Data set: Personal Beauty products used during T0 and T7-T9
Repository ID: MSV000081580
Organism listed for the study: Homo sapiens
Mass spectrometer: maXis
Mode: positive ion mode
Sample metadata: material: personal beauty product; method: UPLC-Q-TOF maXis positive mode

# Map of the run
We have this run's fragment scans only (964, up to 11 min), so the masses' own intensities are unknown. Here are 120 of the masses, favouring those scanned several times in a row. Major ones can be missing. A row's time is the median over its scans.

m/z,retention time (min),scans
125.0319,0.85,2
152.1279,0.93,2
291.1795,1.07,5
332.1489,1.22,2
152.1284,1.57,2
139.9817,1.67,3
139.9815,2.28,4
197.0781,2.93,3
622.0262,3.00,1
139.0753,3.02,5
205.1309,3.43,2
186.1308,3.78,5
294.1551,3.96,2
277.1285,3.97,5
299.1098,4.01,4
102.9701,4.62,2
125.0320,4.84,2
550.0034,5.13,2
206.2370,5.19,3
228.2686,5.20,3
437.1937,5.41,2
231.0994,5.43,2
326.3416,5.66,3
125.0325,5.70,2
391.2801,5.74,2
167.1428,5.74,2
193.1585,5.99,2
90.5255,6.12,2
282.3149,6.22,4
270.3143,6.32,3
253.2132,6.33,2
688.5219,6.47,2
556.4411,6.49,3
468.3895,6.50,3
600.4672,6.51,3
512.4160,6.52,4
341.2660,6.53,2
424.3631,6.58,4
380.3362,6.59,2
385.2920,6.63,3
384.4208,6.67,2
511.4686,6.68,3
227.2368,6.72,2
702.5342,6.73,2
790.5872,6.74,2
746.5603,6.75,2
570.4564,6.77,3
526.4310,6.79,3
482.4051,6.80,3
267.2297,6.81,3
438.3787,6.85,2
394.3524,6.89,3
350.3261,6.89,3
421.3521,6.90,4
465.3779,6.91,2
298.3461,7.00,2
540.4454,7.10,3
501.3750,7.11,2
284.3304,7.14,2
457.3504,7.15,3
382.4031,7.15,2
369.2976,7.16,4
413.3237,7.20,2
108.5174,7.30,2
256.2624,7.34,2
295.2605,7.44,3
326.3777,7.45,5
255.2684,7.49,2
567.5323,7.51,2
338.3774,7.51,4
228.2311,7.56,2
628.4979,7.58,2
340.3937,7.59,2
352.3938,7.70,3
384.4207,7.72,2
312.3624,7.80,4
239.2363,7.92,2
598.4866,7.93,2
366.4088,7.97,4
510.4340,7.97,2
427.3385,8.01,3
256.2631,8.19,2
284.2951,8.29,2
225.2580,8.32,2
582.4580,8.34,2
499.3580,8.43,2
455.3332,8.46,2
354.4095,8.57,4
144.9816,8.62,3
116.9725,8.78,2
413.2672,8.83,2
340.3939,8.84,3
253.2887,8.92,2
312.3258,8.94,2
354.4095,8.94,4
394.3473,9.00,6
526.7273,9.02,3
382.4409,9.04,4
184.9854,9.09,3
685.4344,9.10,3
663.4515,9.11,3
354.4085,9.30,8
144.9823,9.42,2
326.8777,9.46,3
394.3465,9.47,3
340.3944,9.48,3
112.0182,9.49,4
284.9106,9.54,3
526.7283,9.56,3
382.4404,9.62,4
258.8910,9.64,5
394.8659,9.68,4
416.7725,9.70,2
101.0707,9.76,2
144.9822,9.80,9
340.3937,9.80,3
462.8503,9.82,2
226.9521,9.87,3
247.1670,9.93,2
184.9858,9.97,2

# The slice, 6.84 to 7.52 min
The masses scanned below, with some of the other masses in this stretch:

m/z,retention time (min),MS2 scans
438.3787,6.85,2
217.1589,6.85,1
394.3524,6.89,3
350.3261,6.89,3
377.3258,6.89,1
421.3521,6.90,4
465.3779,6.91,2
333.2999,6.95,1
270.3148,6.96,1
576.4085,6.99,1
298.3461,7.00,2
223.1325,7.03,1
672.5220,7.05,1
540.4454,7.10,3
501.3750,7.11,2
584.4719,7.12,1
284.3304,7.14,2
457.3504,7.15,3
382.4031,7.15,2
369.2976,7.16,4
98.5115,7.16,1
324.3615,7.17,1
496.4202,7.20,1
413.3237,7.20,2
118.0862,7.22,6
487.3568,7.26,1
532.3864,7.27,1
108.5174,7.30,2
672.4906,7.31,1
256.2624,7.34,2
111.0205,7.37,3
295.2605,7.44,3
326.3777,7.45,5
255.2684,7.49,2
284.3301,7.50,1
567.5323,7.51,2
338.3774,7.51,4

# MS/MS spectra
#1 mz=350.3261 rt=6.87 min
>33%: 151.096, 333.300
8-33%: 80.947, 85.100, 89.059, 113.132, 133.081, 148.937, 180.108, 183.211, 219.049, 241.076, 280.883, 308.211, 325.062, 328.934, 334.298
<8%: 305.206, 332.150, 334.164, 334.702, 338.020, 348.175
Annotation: Tentatively 2-[2-(2-tridecoxyethoxy)ethoxy]ethanol, CCCCCCCCCCCCCOCCOCCOCCO or a related isomer (C19H40O4, [M+NH4]+). A better scan would help confirm this.
Peak formulas, by exact mass: 85.100 = C6H13+; 113.132 = C8H17+; 151.096 = C6H15O4+; 183.211 = C13H27+; 333.300 = C19H41O4+ (loss of NH3)

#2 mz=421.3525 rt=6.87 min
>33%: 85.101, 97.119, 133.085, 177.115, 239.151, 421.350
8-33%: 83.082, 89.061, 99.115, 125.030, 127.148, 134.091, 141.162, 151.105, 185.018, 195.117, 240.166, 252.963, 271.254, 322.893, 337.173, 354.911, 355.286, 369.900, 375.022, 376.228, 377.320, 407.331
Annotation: Ion C23H49O6+, likely [M+H]+ of C23H48O6; structure open. Much of the strong signal is not assigned to this ion.

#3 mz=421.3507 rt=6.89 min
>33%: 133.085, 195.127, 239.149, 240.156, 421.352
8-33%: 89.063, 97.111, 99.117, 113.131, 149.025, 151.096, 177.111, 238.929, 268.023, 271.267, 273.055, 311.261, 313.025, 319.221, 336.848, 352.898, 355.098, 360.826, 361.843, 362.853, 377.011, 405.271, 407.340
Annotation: Tentative composition C23H49O6+.

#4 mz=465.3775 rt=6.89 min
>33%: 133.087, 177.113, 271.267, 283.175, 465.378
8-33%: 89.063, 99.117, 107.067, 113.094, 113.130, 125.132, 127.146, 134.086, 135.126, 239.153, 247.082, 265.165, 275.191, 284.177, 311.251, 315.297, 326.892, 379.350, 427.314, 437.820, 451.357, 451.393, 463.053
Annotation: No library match. No confident formula.

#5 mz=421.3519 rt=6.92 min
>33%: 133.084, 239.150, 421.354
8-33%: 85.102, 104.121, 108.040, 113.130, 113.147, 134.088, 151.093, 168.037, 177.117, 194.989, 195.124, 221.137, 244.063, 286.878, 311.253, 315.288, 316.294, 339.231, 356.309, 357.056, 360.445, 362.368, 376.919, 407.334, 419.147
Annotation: Ion C23H49O6+, likely [M+H]+ of C23H48O6; structure open. Much of the strong signal is not assigned to this ion.

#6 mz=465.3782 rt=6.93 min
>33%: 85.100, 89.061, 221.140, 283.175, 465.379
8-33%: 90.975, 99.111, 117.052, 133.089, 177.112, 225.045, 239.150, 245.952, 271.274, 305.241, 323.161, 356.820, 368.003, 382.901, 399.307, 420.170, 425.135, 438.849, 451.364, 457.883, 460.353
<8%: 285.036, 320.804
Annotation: Tentative composition C25H53O7+. Much of the strong signal is not assigned to this ion.

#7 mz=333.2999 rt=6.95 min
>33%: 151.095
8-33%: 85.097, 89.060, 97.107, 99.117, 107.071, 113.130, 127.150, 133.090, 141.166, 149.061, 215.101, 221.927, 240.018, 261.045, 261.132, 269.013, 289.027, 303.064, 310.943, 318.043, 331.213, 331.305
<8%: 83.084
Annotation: Appears at about the same time as scan 1, and together they fit one molecule, C19H40O4, as [M+NH4]+ there and [M+H]+ here. So this ion is probably C19H41O4+.

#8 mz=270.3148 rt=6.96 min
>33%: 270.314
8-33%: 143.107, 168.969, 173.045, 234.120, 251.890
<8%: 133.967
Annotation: Composition C18H40N+; not identified further. A better scan would help confirm this.

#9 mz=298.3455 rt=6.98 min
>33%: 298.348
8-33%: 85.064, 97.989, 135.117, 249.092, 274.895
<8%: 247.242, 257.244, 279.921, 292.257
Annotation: Tentative composition C20H44N+. A better scan would help confirm this.

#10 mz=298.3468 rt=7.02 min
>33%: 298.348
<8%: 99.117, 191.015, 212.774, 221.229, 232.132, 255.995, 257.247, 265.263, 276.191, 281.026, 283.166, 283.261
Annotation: Tentative composition C20H44N+.

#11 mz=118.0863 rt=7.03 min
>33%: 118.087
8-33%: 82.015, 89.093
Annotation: Composition C5H12NO2+; not identified further.

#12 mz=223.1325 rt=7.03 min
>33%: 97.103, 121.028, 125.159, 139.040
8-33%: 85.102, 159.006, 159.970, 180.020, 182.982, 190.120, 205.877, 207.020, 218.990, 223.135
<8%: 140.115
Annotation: Tentative composition C13H19O3+. Much of the strong signal is not assigned to this ion.

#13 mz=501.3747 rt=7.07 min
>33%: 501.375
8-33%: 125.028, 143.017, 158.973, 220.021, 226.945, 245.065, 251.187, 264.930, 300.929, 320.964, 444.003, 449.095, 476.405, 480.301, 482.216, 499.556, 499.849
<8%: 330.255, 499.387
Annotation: Tentative composition C26H54NaO7+. Another ion of the same compound would help confirm this. Much of the strong signal is not assigned to this ion.

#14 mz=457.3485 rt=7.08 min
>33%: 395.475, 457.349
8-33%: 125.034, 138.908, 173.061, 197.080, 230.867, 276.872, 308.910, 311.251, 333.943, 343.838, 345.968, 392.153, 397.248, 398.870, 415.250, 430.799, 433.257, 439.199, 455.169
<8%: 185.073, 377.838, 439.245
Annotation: Tentative composition C24H50NaO6+. Another ion of the same compound would help confirm this. Much of the strong signal is not assigned to this ion.

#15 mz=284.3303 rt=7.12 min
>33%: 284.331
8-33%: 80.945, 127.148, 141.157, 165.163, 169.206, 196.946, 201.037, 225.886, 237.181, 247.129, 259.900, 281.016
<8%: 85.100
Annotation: Tentative composition C19H42N+. A better scan would help confirm this.

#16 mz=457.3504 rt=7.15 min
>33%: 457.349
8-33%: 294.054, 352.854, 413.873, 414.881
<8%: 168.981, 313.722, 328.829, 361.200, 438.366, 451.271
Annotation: Tentative composition C24H50NaO6+. Another ion of the same compound would help confirm this.

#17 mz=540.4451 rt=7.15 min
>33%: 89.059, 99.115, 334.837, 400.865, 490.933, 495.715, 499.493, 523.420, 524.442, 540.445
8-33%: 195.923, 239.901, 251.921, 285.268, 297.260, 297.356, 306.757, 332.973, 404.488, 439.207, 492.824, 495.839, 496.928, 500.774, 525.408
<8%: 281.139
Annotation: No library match. No confident formula. Losses from the precursor: NH3 to 523.420.

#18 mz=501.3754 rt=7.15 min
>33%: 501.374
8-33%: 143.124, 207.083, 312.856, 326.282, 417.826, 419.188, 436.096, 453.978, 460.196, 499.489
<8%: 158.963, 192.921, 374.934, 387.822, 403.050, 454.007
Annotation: Tentative composition C26H54NaO7+. Another ion of the same compound would help confirm this.

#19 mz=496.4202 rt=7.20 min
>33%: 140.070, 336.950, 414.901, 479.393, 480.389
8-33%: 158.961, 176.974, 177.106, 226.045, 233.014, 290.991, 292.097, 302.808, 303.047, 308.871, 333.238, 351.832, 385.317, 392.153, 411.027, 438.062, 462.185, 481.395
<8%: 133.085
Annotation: Tentative composition C26H58NO7+. A better scan would help confirm this. Much of the strong signal is not assigned to this ion.

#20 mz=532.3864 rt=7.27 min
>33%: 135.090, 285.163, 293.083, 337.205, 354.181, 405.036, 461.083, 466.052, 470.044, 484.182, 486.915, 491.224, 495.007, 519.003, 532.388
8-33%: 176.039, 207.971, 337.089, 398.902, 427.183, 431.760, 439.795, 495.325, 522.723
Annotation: Tentative composition C26H55NNaO8+. Another ion of the same compound would help confirm this.

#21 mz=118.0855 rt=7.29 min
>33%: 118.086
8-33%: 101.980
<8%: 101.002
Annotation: Tentative composition C5H12NO2+. A better scan would help confirm this.

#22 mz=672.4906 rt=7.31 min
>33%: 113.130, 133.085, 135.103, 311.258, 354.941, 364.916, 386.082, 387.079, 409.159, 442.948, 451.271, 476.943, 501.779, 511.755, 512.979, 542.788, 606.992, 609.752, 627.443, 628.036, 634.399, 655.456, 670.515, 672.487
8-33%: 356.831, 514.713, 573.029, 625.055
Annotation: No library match. No confident formula.

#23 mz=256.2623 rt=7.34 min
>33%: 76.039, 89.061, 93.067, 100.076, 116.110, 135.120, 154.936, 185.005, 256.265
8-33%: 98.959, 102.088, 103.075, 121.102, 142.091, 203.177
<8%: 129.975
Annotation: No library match. No confident formula.

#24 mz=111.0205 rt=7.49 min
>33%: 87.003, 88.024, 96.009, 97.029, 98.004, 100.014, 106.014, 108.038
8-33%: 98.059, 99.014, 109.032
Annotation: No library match. No confident formula.

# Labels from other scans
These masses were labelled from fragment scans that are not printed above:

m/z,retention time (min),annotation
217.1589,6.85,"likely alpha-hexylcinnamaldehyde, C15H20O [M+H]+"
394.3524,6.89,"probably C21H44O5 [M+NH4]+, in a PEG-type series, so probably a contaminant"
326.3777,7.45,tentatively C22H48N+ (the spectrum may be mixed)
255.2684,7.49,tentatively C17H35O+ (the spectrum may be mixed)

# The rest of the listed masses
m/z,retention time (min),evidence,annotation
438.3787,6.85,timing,probably [M+NH4]+ of the molecule that gives 421.3521 (C23H48O6)
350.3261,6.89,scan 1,"tentatively 2-[2-(2-tridecoxyethoxy)ethoxy]ethanol or an isomer, C19H40O4 [M+NH4]+, usually a lab contaminant"
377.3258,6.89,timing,"probably [M+H]+ of the molecule that gives 394.3524 (C21H44O5), in a PEG-type series, so probably a contaminant"
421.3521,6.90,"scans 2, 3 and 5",probably C23H48O6 [M+H]+ (the spectrum may be mixed)
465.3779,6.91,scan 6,tentatively C25H53O7+ (the spectrum may be mixed)
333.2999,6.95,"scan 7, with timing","probably [M+H]+ of the molecule that gives 350.3261 (tentatively 2-[2-(2-tridecoxyethoxy)ethoxy]ethanol or an isomer), usually a lab contaminant"
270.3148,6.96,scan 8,probably C18H40N+
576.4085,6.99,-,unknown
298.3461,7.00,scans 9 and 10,tentatively C20H44N+
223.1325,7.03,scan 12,tentatively C13H19O3+ (the spectrum may be mixed)
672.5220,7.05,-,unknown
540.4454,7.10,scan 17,unknown
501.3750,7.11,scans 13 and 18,tentatively C26H54NaO7+ (the spectrum may be mixed)
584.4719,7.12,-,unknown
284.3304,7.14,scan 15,tentatively C19H42N+
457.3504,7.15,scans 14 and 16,tentatively C24H50NaO6+ (the spectrum may be mixed)
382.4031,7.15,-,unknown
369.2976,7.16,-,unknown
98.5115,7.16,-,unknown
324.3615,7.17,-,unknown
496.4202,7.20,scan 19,tentatively C26H58NO7+ (the spectrum may be mixed)
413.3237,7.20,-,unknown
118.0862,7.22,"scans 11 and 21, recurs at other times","probably C5H12NO2+ (perhaps background, or a peak's tail)"
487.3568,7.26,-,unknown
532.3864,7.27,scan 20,tentatively C26H55NNaO8+
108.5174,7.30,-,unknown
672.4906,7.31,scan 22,unknown
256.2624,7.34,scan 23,unknown
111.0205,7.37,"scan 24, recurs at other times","unknown (perhaps background, or a peak's tail)"
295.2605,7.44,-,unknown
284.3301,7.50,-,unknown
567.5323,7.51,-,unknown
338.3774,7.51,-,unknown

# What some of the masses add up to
- At 6.89 min, 2 masses probably come from one molecule, C21H44O5, in a PEG-type series, so probably a contaminant: 394.3524 [M+NH4]+ and 377.3258 [M+H]+.
- At 6.89 min, 2 masses probably come from one molecule, tentatively 2-[2-(2-tridecoxyethoxy)ethoxy]ethanol or an isomer (C19H40O4), usually a lab contaminant: 350.3261 [M+NH4]+ and 333.2999 [M+H]+.
- At 6.90 min, 2 masses probably come from one molecule, C23H48O6: 421.3521 [M+H]+ and 438.3787 [M+NH4]+.